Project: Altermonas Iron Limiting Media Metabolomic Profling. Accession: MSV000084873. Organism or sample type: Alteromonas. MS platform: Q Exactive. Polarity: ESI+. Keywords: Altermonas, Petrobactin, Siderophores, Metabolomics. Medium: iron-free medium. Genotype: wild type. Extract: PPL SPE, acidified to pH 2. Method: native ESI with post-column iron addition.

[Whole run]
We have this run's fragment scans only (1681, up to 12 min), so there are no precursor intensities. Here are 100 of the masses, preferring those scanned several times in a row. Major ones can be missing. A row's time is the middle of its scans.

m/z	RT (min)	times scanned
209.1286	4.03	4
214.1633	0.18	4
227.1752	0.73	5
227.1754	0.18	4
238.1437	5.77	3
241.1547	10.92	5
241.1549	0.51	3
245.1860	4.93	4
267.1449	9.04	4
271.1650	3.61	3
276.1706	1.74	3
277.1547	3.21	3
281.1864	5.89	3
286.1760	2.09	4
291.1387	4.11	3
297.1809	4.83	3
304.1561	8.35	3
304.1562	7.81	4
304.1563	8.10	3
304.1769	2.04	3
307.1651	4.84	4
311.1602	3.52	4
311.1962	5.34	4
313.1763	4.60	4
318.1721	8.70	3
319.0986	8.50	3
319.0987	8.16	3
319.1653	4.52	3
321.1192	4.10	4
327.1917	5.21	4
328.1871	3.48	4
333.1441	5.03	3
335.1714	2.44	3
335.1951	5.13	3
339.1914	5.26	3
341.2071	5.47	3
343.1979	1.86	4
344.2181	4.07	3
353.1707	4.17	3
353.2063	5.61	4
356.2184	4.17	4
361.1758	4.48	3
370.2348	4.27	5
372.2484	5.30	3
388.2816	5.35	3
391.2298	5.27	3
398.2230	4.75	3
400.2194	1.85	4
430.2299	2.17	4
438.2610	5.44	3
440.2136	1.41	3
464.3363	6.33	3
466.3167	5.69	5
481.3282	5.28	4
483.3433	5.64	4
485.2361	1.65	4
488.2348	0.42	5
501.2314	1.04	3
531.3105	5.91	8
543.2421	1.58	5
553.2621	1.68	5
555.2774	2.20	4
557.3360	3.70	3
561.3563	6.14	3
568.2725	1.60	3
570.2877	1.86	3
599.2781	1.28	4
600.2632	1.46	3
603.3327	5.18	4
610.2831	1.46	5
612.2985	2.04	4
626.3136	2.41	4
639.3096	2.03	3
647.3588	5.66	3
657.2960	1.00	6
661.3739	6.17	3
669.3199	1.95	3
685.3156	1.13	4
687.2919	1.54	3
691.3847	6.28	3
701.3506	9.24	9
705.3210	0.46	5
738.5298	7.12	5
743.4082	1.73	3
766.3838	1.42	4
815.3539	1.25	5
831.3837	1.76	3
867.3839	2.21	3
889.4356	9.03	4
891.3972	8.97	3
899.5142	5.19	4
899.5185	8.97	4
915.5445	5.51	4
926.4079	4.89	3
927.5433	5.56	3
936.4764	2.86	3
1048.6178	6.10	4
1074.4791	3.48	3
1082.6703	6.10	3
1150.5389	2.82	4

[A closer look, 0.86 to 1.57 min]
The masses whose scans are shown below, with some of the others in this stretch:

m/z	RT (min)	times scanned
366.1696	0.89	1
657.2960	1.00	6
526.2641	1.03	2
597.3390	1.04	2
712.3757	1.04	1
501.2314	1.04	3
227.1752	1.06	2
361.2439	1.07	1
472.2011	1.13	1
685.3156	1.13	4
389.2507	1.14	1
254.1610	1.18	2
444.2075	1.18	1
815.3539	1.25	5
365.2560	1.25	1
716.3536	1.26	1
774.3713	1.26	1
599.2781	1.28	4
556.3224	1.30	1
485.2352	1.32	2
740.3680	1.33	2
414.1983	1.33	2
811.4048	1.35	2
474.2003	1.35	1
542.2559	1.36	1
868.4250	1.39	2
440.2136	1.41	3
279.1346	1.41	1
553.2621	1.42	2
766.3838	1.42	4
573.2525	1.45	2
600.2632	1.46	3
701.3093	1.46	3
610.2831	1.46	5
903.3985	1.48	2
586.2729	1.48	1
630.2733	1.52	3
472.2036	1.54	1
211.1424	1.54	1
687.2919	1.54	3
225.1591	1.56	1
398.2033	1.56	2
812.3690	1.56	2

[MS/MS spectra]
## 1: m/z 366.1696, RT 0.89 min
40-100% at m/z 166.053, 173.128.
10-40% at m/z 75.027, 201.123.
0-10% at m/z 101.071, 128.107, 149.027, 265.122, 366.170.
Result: By mass alone: 101.071 C4H9N2O+. Tentative formulas, best first: C14H28N3O6S+, score 0.35. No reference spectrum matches.

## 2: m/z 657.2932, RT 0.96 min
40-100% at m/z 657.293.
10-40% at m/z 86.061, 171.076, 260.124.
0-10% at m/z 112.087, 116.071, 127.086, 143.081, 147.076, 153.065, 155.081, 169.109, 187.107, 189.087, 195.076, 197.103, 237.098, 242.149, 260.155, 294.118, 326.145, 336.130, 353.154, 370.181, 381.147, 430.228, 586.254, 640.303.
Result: Ion formula probably C27H42N7O12+. The selected precursor is its M+1 isotope peak.

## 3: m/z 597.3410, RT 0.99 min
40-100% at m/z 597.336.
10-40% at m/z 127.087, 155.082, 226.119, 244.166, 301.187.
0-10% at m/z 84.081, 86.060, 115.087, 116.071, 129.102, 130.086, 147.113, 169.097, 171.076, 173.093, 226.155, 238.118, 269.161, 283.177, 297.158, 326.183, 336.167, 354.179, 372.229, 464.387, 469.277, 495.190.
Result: By mass alone: 171.076 C7H11N2O3+, 155.082 C7H11N2O2+, 127.087 C6H11N2O+, 116.071 C5H10NO2+, 115.087 C5H11N2O+, 86.060 C4H8NO+, 84.081 C5H10N+. Formula: undetermined. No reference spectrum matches.

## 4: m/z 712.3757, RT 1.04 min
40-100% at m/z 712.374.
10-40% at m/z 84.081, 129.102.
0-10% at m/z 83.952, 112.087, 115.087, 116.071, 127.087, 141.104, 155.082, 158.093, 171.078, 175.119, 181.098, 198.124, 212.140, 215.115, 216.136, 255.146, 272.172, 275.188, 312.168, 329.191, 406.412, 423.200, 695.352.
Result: By mass alone: 129.102 C6H13N2O+, 127.087 C6H11N2O+, 116.071 C5H10NO2+, 115.087 C5H11N2O+, 84.081 C5H10N+. Tentative formulas, best first: C33H54N5O12+, score 0.23. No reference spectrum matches.

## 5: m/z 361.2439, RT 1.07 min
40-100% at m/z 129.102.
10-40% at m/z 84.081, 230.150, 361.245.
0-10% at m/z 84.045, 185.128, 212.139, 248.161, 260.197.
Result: Likely formula C16H32N4O5 ([M+H]+, ion C16H33N4O5+).
Structure candidates for C16H32N4O5 [M+H]+, most likely first: 27% Thr-Lys-Leu, CC(C)CC(NC(=O)C(CCCCN)NC(=O)C(N)C(C)O)C(=O)O; 5% Thr-Lys-Ile, CCC(C)C(NC(=O)C(CCCCN)NC(=O)C(N)C(C)O)C(=O)O; 68% not listed
Fragment ions: 84.045: C4H6NO+; 84.081: C5H10N+; 129.102: C6H13N2O+; 185.128: C9H17N2O2+; 212.139: C10H18N3O2+; 230.150: C10H20N3O3+; 248.161: C10H22N3O4+; 260.197: C12H26N3O3+; 361.245: precursor

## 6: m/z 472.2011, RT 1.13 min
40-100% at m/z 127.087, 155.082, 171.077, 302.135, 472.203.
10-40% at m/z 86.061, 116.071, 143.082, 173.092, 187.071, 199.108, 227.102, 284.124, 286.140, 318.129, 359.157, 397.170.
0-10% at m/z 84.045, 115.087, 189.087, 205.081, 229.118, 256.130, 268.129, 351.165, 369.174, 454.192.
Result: Losses from the precursor: C2H5NO2 to 397.170. By mass alone: 173.092 C7H13N2O3+, 171.077 C7H11N2O3+, 143.082 C6H11N2O2+, 127.087 C6H11N2O+, 116.071 C5H10NO2+, 115.087 C5H11N2O+, 86.061 C4H8NO+. Tentative formulas, best first: C23H30N5O4S+, score 0.15. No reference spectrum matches.

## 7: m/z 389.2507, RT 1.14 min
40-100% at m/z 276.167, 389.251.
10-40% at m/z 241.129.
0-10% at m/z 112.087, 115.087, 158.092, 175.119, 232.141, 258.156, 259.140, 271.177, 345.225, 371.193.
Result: Likely formula C16H32N6O5 ([M+H]+, ion C16H33N6O5+). Class: Polypeptides.
Fragment ions: 112.087: C5H10N3+; 115.087: C5H11N2O+; 158.092: C6H12N3O2+; 175.119: C6H15N4O2+; 232.141: C8H18N5O3+; 241.129: C10H17N4O3+; 258.156: C10H20N5O3+; 259.140: C10H19N4O4+; 271.177: C12H23N4O3+; 276.167: C10H22N5O4+; 345.225: C14H29N6O4+ (loss of C2H4O); 389.251: precursor

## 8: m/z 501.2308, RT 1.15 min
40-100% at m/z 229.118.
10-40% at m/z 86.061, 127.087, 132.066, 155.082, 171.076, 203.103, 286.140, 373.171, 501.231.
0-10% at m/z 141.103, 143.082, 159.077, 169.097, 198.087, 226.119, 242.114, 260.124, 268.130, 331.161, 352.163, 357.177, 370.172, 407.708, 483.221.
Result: Ion formula probably C20H33N6O9+. This ion alone may not settle the call.
Fragment ions: 86.061: C4H8NO+; 127.087: C6H11N2O+; 132.066: C5H10NO3+; 141.103: C7H13N2O+; 143.082: C6H11N2O2+; 155.082: C7H11N2O2+; 159.077: C6H11N2O3+; 169.097: C8H13N2O2+; 171.076: C7H11N2O3+; 198.087: C8H12N3O3+; 203.103: C8H15N2O4+; 226.119: C10H16N3O3+; 229.118: C10H17N2O4+; 242.114: C10H16N3O4+; 260.124: C10H18N3O5+; 268.130: C12H18N3O4+; 286.140: C12H20N3O5+; 331.161: C13H23N4O6+; 357.177: C15H25N4O6+; 370.172: C15H24N5O6+; 373.171: C15H25N4O7+; 483.221: C20H31N6O8+ (loss of H2O); 501.231: precursor

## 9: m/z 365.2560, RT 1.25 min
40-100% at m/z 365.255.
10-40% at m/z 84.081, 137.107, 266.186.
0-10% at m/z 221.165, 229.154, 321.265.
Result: Losses from the precursor: CO2 to 321.265. By mass alone: 137.107 C8H13N2+, 84.081 C5H10N+. Tentative formulas, best first: C19H33N4O3+, score 0.10. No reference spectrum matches.

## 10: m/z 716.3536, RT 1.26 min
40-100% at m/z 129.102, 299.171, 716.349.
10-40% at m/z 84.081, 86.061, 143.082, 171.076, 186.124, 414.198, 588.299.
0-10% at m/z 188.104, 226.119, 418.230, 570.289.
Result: By mass alone: 171.076 C7H11N2O3+, 143.082 C6H11N2O2+, 129.102 C6H13N2O+, 86.061 C4H8NO+, 84.081 C5H10N+. Tentative formulas, best first: C40H50N3O9+, score 0.12. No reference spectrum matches.

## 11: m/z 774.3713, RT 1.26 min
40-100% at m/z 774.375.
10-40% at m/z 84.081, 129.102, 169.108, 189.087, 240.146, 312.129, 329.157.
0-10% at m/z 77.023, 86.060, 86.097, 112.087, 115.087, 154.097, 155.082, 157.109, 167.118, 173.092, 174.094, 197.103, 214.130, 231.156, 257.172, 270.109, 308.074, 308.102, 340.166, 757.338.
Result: By mass alone: 173.092 C7H13N2O3+, 169.108 C7H13N4O+, 129.102 C6H13N2O+, 115.087 C5H11N2O+, 86.097 C5H12N+, 86.060 C4H8NO+, 84.081 C5H10N+, 77.023 C2H5O3+. Formula: undetermined. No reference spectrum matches.

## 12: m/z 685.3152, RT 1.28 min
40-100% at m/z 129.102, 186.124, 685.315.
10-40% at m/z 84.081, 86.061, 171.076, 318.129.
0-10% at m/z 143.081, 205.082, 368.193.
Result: Likely formula C28H44N8O12 ([M+H]+, ion C28H45N8O12+).
Fragment ions: 84.081: C5H10N+; 86.061: C4H8NO+; 129.102: C6H13N2O+; 143.081: C6H11N2O2+; 171.076: C7H11N2O3+; 186.124: C8H16N3O2+; 205.082: C7H13N2O5+; 685.315: precursor

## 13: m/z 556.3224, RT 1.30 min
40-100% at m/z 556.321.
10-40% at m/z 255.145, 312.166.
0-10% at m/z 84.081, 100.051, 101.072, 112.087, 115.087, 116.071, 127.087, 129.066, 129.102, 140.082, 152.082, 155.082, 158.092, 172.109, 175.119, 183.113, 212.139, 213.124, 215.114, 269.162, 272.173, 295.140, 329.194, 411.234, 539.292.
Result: Likely formula C23H41N9O7 ([M+H]+, ion C23H42N9O7+). Class: Polypeptides.
Fragment ions: 84.081: C5H10N+; 100.051: C3H6N3O+; 101.072: C4H9N2O+; 112.087: C5H10N3+; 115.087: C5H11N2O+; 116.071: C5H10NO2+; 127.087: C6H11N2O+; 129.066: C5H9N2O2+; 129.102: C6H13N2O+; 140.082: C6H10N3O+; 152.082: C7H10N3O+; 155.082: C7H11N2O2+; 158.092: C6H12N3O2+; 172.109: C7H14N3O2+; 175.119: C6H15N4O2+; 183.113: C9H15N2O2+; 212.139: C10H18N3O2+; 213.124: C10H17N2O3+; 215.114: C8H15N4O3+; 269.162: C12H21N4O3+; 272.173: C11H22N5O3+; 312.166: C13H22N5O4+; 411.234: C18H31N6O5+; 539.292: C23H39N8O7+ (loss of NH3); 556.321: precursor

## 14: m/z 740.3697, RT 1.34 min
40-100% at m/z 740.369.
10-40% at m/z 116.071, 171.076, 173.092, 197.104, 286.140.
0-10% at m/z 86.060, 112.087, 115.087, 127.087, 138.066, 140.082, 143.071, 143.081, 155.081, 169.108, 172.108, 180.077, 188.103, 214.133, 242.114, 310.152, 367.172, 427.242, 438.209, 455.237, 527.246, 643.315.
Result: By mass alone: 173.092 C7H13N2O3+, 171.076 C7H11N2O3+, 143.081 C6H11N2O2+, 143.071 C7H11O3+, 138.066 C6H8N3O+, 127.087 C6H11N2O+, 116.071 C5H10NO2+, 115.087 C5H11N2O+, 86.060 C4H8NO+. Formula: undetermined. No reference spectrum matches.

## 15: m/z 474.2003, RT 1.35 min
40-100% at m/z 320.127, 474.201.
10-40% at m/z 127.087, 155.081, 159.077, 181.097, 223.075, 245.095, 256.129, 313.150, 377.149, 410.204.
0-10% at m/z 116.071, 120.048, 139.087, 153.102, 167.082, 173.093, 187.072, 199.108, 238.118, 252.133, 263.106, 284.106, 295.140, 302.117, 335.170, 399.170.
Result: Losses from the precursor: C2H5NO2 to 399.170. By mass alone: 159.077 C6H11N2O3+, 153.102 C8H13N2O+, 127.087 C6H11N2O+. Formula: undetermined. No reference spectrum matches.

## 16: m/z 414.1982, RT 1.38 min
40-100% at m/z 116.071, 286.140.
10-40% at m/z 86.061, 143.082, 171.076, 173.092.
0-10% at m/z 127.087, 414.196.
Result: Likely formula C17H27N5O7 ([M+H]+, ion C17H28N5O7+).
Fragment ions: 86.061: C4H8NO+; 116.071: C5H10NO2+; 127.087: C6H11N2O+; 143.082: C6H11N2O2+; 171.076: C7H11N2O3+; 173.092: C7H13N2O3+; 286.140: C12H20N3O5+; 414.196: precursor

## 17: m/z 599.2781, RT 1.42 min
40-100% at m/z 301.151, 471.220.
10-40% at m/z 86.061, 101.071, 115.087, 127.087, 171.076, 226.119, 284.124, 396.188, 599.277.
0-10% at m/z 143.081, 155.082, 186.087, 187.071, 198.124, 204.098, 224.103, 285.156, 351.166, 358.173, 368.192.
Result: Likely formula C24H38N8O10 ([M+H]+, ion C24H39N8O10+).
Fragment ions: 86.061: C4H8NO+; 101.071: C4H9N2O+; 115.087: C5H11N2O+; 127.087: C6H11N2O+; 143.081: C6H11N2O2+; 155.082: C7H11N2O2+; 171.076: C7H11N2O3+; 186.087: C7H12N3O3+; 187.071: C7H11N2O4+; 198.124: C9H16N3O2+; 204.098: C7H14N3O4+; 224.103: C10H14N3O3+; 226.119: C10H16N3O3+; 599.277: precursor

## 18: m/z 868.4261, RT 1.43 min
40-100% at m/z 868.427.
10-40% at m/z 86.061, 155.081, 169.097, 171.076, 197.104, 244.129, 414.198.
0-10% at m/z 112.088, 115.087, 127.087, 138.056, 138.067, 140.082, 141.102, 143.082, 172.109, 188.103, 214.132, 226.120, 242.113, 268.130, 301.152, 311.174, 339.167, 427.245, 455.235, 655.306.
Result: By mass alone: 171.076 C7H11N2O3+, 143.082 C6H11N2O2+, 141.102 C7H13N2O+, 127.087 C6H11N2O+, 115.087 C5H11N2O+, 86.061 C4H8NO+. Formula: undetermined. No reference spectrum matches.

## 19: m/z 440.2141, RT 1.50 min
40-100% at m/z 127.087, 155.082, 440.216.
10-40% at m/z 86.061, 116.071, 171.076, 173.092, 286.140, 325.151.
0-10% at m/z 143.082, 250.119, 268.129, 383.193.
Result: Likely NCC(=O)N1CCCC1C(=O)N1CC(O)CC1C(=O)NCC(=O)N1CCCC1C(=O)O or a close isomer (C19H29N5O7, [M+H]+).
Fragment ions: 86.061: C4H8NO+; 116.071: C5H10NO2+; 127.087: C6H11N2O+; 143.082: C6H11N2O2+; 155.082: C7H11N2O2+; 171.076: C7H11N2O3+; 173.092: C7H13N2O3+; 250.119: C12H16N3O3+; 268.129: C12H18N3O4+; 286.140: C12H20N3O5+; 325.151: C14H21N4O5+; 383.193: C17H27N4O6+ (loss of C2H3NO); 440.216: precursor

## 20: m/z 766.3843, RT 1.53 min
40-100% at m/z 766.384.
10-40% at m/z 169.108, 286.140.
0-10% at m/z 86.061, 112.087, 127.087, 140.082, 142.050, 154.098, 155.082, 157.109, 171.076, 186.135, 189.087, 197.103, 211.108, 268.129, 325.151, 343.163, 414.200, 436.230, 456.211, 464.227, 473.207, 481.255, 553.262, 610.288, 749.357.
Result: Likely formula C32H51N11O11 ([M+H]+, ion C32H52N11O11+).
Fragment ions: 86.061: C4H8NO+; 112.087: C5H10N3+; 127.087: C6H11N2O+; 140.082: C6H10N3O+; 142.050: C6H8NO3+; 154.098: C7H12N3O+; 155.082: C7H11N2O2+; 157.109: C6H13N4O+; 169.108: C7H13N4O+; 171.076: C7H11N2O3+; 186.135: C7H16N5O+; 189.087: C7H13N2O4+; 211.108: C10H15N2O3+; 268.129: C12H18N3O4+; 473.207: C12H29N10O10+; 553.262: C24H37N6O9+; 749.357: C32H49N10O11+ (loss of NH3); 766.384: precursor

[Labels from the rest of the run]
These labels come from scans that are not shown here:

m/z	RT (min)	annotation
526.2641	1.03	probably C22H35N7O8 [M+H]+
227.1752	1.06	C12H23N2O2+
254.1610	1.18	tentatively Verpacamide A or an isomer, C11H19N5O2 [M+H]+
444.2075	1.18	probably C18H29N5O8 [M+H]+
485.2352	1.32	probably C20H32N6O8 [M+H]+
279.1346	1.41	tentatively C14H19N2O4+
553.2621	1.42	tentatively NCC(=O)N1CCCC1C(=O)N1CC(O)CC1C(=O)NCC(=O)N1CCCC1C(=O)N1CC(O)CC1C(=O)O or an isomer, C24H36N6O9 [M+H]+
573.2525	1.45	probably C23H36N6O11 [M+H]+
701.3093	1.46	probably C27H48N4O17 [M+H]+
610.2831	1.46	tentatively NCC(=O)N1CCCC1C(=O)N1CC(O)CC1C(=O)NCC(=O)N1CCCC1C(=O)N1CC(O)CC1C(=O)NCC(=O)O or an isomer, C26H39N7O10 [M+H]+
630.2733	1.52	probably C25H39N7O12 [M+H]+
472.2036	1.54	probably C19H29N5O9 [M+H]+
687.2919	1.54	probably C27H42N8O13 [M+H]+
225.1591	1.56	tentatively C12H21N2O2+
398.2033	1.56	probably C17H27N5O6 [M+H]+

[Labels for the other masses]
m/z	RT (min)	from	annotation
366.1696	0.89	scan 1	unknown
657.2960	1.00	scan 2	perhaps an isotope peak of C27H42N7O12+
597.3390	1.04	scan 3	unknown
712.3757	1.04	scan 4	unknown
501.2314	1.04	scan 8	tentatively C20H33N6O9+
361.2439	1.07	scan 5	probably C16H32N4O5 [M+H]+
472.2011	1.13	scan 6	unknown
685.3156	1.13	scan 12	probably C28H44N8O12 [M+H]+
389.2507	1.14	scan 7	probably C16H32N6O5 [M+H]+
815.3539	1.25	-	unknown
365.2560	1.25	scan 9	unknown
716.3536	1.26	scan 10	unknown
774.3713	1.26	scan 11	unknown
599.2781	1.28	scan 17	probably C24H38N8O10 [M+H]+
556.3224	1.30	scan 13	probably C23H41N9O7 [M+H]+
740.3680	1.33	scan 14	unknown
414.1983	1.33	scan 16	probably C17H27N5O7 [M+H]+
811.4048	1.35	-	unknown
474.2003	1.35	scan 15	unknown
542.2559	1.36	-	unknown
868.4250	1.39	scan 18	unknown
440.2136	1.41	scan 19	likely NCC(=O)N1CCCC1C(=O)N1CC(O)CC1C(=O)NCC(=O)N1CCCC1C(=O)O or an isomer, C19H29N5O7 [M+H]+
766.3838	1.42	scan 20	probably C32H51N11O11 [M+H]+
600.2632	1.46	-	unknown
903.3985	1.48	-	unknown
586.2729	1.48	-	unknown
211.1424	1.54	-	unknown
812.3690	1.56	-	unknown